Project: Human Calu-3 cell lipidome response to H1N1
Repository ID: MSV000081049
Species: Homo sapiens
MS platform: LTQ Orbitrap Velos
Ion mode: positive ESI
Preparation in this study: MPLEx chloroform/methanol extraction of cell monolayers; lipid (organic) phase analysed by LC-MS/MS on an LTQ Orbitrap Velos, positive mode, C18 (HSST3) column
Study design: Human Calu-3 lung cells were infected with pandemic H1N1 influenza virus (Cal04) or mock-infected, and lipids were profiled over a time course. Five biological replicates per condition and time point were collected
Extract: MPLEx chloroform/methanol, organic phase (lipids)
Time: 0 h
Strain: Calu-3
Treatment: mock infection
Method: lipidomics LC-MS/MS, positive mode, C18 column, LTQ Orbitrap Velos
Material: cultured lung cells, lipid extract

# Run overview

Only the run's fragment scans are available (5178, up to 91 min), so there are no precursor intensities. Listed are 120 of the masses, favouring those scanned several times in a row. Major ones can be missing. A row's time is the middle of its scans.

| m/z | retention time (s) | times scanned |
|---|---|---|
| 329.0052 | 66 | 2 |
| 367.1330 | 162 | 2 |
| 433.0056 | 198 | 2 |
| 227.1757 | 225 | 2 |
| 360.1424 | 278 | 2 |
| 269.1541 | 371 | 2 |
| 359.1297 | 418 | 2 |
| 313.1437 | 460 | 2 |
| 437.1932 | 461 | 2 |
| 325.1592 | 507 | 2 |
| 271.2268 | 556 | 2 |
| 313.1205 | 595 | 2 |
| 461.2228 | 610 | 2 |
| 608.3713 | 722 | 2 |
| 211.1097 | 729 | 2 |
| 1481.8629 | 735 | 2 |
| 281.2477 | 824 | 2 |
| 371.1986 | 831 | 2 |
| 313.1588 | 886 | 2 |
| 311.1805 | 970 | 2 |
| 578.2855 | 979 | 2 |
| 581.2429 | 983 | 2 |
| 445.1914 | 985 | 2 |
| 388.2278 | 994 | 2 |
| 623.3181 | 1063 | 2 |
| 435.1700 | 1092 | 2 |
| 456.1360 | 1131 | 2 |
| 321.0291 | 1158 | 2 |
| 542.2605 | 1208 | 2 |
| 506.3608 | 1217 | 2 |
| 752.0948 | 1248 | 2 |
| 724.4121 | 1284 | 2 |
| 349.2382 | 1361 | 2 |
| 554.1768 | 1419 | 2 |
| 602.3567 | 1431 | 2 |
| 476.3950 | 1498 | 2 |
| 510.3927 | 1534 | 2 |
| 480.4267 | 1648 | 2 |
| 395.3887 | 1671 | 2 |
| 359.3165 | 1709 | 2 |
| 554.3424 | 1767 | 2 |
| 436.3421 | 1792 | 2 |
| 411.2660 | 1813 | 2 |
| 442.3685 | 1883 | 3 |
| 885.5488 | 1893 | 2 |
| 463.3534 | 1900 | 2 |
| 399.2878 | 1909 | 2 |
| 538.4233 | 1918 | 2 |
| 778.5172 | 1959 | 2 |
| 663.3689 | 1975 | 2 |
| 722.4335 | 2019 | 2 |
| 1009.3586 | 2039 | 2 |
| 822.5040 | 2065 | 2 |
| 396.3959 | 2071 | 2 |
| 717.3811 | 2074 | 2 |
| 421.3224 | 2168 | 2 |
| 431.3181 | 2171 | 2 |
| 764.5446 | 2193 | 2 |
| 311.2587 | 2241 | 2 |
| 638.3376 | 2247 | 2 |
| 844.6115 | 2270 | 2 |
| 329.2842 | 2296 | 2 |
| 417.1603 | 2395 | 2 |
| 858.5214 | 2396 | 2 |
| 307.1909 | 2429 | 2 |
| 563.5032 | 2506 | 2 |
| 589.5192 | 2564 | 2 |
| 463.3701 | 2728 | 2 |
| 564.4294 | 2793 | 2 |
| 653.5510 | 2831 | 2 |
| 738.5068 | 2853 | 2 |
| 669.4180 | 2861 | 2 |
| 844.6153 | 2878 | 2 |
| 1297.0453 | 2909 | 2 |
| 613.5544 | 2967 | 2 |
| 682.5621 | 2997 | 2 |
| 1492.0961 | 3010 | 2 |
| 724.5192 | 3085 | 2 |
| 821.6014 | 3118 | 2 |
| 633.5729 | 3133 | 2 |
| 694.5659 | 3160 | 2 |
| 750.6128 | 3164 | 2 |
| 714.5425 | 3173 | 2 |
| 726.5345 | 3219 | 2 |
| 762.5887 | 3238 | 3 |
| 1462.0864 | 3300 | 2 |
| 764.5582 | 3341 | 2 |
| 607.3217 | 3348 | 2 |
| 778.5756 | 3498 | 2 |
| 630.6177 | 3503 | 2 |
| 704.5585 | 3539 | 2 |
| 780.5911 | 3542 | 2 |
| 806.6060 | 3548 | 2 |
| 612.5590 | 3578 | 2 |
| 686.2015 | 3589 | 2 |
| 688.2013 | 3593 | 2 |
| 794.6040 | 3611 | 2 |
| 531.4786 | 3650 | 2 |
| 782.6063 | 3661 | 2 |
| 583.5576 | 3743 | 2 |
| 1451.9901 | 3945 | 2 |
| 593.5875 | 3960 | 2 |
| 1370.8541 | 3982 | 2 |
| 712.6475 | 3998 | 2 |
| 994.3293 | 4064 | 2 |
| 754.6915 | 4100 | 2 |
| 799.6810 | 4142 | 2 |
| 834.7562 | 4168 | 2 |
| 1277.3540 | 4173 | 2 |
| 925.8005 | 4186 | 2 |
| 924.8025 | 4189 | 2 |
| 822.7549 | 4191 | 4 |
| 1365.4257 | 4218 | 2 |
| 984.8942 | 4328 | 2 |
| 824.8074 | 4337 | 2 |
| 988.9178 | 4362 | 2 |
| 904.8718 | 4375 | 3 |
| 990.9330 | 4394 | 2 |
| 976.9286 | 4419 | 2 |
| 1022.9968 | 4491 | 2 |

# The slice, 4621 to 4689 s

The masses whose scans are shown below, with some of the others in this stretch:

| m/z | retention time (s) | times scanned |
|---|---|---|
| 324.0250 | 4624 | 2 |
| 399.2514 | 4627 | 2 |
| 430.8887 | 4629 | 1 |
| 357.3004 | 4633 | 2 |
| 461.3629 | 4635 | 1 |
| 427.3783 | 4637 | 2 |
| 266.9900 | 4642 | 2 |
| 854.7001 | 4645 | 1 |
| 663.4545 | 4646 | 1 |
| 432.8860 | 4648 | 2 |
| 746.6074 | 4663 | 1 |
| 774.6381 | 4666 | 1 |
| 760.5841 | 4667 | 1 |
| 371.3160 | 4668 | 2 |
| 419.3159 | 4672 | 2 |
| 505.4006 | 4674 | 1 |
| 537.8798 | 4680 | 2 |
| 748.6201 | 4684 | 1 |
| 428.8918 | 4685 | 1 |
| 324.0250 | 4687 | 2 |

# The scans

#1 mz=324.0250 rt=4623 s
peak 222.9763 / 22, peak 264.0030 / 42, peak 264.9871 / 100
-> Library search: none. Tentative formulas, best first: C11H12NNaO7P+, score 0.20. Mass differences fit C2H4O2 to 264.0030.

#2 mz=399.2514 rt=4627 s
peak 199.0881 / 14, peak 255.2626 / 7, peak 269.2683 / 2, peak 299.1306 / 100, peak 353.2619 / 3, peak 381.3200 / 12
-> The ion is C18H40O7P+. This scan alone may not settle the call. Some main peaks are unassigned, so the spectrum may be mixed.

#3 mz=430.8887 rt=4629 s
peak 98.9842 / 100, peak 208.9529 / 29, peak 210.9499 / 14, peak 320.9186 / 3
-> Likely inorganic or metal-containing ion. Confidence 0.80.

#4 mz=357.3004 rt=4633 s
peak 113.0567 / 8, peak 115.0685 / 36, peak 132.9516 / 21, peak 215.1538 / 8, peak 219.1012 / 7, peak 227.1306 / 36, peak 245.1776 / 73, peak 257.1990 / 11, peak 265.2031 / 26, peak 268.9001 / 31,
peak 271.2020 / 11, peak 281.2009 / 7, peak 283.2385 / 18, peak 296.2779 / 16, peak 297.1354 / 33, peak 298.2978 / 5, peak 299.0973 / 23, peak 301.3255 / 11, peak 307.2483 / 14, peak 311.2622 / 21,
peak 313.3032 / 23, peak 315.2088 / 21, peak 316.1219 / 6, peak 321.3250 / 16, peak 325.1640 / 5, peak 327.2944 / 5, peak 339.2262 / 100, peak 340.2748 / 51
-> Tentative composition C21H41O4+. This scan alone may not settle the call. Some main peaks are unassigned, so the spectrum may be mixed.

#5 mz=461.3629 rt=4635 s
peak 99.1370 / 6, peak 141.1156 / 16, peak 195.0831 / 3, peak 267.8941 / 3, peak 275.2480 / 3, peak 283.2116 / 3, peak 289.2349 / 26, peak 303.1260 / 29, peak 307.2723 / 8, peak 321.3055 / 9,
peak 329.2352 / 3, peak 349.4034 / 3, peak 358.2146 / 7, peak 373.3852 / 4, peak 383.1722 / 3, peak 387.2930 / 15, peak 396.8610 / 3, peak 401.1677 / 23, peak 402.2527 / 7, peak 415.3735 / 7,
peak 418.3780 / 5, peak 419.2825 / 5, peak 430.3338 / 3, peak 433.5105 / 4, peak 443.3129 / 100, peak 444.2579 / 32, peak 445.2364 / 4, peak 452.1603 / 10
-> Tentative composition C29H49O4+. This scan alone may not settle the call. Some main peaks are unassigned, so the spectrum may be mixed.

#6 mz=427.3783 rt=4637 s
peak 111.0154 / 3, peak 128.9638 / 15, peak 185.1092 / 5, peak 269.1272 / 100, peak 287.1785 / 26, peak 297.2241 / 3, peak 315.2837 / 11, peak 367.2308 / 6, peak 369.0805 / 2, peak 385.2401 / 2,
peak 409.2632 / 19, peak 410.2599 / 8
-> The ion is C26H51O4+. This scan alone may not settle the call. Some main peaks are unassigned, so the spectrum may be mixed.

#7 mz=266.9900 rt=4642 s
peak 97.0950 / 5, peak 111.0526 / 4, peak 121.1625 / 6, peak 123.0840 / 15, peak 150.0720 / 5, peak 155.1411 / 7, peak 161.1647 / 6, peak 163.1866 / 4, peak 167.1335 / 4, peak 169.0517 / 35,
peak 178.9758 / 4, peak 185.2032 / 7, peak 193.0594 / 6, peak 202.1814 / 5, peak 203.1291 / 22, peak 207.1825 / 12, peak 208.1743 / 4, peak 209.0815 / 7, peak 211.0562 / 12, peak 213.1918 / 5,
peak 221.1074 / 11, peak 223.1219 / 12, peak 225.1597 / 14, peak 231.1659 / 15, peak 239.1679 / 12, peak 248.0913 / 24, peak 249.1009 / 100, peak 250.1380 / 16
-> Likely inorganic or metal-containing ion. This scan alone may not settle the call. Confidence 0.78.

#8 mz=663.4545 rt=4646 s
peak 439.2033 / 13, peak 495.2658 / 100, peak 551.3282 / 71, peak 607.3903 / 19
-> [M+H]+ of C42H63O4P, probably Tris(2,4-di-tert-butylphenyl)phosphate, CC(C)(C)c1ccc(OP(=O)(Oc2ccc(C(C)(C)C)cc2C(C)(C)C)Oc2ccc(C(C)(C)C)cc2C(C)(C)C)c(C(C)(C)C)c1. Confidence 0.80.
Peak assignments:
607.3903 = C38H56O4P+
551.3282 = C34H48O4P+
495.2658 = C30H40O4P+
439.2033 = C26H32O4P+
Possible structures for C42H63O4P [M+H]+ (probability):
Tris(2,4-di-tert-butylphenyl)phosphate, CC(C)(C)c1ccc(OP(=O)(Oc2ccc(C(C)(C)C)cc2C(C)(C)C)Oc2ccc(C(C)(C)C)cc2C(C)(C)C)c(C(C)(C)C)c1 80%
tris(3,5-ditert-butylphenyl) phosphate, CC(C)(C)c1cc(OP(=O)(Oc2cc(C(C)(C)C)cc(C(C)(C)C)c2)Oc2cc(C(C)(C)C)cc(C(C)(C)C)c2)cc(C(C)(C)C)c1 4%
something else 16%

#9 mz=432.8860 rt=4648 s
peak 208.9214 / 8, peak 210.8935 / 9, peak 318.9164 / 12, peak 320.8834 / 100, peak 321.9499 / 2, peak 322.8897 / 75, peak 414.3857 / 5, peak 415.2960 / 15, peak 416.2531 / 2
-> Likely inorganic or metal-containing ion. This scan alone may not settle the call. Confidence 0.78.

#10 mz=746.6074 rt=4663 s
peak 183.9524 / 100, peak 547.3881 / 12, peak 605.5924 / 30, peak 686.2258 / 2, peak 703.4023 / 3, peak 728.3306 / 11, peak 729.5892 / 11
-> Tentative composition C42H85NO7P+. This scan alone may not settle the call. Some main peaks are unassigned, so the spectrum may be mixed.

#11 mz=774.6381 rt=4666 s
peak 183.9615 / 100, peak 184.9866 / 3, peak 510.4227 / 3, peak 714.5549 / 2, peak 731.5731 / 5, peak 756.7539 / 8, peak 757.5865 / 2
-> Tentative composition C44H89NO7P+. This scan alone may not settle the call.

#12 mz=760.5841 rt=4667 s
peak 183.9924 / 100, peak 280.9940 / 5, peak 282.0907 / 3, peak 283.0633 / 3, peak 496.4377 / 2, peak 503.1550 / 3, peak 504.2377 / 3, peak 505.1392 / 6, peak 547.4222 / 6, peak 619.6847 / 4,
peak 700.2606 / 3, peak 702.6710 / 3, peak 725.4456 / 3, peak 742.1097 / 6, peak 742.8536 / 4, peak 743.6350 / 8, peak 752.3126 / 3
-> Tentative composition C42H83NO8P+. Confidence 0.80.
Peak assignments:
183.9924 = C7H5O4P+•

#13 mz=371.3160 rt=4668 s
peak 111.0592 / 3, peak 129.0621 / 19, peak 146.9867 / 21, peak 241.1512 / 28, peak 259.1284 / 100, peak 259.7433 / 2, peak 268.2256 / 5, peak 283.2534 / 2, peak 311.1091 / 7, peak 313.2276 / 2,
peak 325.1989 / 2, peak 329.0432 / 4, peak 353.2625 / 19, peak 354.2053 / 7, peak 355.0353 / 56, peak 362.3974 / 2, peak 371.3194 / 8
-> The ion is C22H43O4+. This scan alone may not settle the call. Some main peaks are unassigned, so the spectrum may be mixed.

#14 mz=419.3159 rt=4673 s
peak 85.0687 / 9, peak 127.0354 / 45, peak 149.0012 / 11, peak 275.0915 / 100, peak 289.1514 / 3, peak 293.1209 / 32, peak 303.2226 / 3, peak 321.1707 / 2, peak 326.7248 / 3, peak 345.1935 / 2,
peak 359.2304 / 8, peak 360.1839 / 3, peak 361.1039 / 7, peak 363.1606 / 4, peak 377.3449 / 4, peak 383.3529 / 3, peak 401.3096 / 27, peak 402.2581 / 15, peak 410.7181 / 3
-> Tentative composition C26H43O4+. Some main peaks are unassigned, so the spectrum may be mixed.

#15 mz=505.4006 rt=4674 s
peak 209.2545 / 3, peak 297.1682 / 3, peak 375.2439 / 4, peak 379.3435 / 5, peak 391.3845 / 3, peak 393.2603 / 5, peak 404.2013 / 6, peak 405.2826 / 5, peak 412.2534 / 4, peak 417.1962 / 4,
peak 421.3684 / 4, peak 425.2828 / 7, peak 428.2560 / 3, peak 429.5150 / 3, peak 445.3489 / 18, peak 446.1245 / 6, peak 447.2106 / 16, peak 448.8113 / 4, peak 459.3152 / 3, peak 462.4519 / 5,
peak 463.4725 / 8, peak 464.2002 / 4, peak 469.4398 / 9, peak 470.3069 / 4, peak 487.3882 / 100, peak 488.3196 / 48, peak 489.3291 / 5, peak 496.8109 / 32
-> Tentative composition C30H53N2O4+.

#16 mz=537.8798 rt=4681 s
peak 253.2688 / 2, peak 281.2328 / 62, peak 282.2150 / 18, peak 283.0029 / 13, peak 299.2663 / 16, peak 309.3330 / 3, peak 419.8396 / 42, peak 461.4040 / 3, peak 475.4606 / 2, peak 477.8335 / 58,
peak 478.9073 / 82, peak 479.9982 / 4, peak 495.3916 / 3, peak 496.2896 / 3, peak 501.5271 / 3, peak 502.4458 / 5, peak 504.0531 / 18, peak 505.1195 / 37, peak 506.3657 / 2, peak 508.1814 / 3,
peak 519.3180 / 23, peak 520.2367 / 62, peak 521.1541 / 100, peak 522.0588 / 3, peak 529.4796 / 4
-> Likely inorganic or metal-containing ion. This scan alone may not settle the call. Confidence 0.78.

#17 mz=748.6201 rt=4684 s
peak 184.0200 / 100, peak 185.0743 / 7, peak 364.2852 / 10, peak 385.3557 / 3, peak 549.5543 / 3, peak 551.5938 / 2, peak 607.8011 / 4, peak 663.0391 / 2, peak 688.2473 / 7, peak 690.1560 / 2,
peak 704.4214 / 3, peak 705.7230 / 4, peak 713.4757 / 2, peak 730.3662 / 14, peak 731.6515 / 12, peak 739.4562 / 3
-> Tentative composition C42H87NO7P+. This scan alone may not settle the call. Some main peaks are unassigned, so the spectrum may be mixed.

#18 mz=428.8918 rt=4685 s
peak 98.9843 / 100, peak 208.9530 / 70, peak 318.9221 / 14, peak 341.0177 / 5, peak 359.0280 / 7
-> Likely Tris(1,3-dichloro-2-propyl) phosphate, O=P(OC(CCl)CCl)(OC(CCl)CCl)OC(CCl)CCl or a close isomer (C9H15Cl6O4P, [M+H]+). Confidence 0.77. Class: Organic phosphoric acids and derivatives.
Peak assignments:
208.9530 = C3H8Cl2O4P+
Possible structures for C9H15Cl6O4P [M+H]+ (probability):
Tris(1,3-dichloro-2-propyl) phosphate, O=P(OC(CCl)CCl)(OC(CCl)CCl)OC(CCl)CCl 40%
something else 60%

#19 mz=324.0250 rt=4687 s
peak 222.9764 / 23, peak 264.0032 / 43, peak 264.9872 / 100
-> Likely inorganic or metal-containing ion. This scan alone may not settle the call. Confidence 0.78.

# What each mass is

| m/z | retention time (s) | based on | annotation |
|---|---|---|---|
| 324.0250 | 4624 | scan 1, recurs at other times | no label (perhaps background, or a peak's tail) |
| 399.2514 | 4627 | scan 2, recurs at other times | probably C18H40O7P+ (the spectrum may be mixed) (perhaps background, or a peak's tail) |
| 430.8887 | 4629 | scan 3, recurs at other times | probably an inorganic or metal-containing ion (perhaps background, or a peak's tail) |
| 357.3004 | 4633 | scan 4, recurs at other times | tentatively C21H41O4+ (the spectrum may be mixed) (perhaps background, or a peak's tail) |
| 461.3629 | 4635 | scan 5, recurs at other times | tentatively C29H49O4+ (the spectrum may be mixed) (perhaps background, or a peak's tail) |
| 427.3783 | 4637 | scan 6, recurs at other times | probably C26H51O4+ (the spectrum may be mixed) (perhaps background, or a peak's tail) |
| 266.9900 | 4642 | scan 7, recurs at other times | probably an inorganic or metal-containing ion (perhaps background, or a peak's tail) |
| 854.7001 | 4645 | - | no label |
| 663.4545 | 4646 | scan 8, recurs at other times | likely Tris(2,4-di-tert-butylphenyl)phosphate, C42H63O4P [M+H]+, usually a lab contaminant (perhaps background, or a peak's tail) |
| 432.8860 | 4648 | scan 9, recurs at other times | probably an inorganic or metal-containing ion (perhaps background, or a peak's tail) |
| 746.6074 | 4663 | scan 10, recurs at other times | tentatively C42H85NO7P+ (the spectrum may be mixed) (perhaps background, or a peak's tail) |
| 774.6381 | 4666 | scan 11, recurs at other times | tentatively C44H89NO7P+ (perhaps background, or a peak's tail) |
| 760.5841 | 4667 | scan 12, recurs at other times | tentatively C42H83NO8P+ (perhaps background, or a peak's tail) |
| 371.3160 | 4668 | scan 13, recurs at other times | probably C22H43O4+ (the spectrum may be mixed) (perhaps background, or a peak's tail) |
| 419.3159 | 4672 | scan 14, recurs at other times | tentatively C26H43O4+ (the spectrum may be mixed) (perhaps background, or a peak's tail) |
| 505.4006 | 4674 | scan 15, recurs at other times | tentatively C30H53N2O4+ (perhaps background, or a peak's tail) |
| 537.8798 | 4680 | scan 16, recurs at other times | probably an inorganic or metal-containing ion (perhaps background, or a peak's tail) |
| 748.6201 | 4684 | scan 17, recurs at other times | tentatively C42H87NO7P+ (the spectrum may be mixed) (perhaps background, or a peak's tail) |
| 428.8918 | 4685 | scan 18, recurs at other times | likely Tris(1,3-dichloro-2-propyl) phosphate or an isomer, C9H15Cl6O4P [M+H]+, usually a lab contaminant (perhaps background, or a peak's tail) |
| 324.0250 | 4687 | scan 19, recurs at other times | probably an inorganic or metal-containing ion (perhaps background, or a peak's tail) |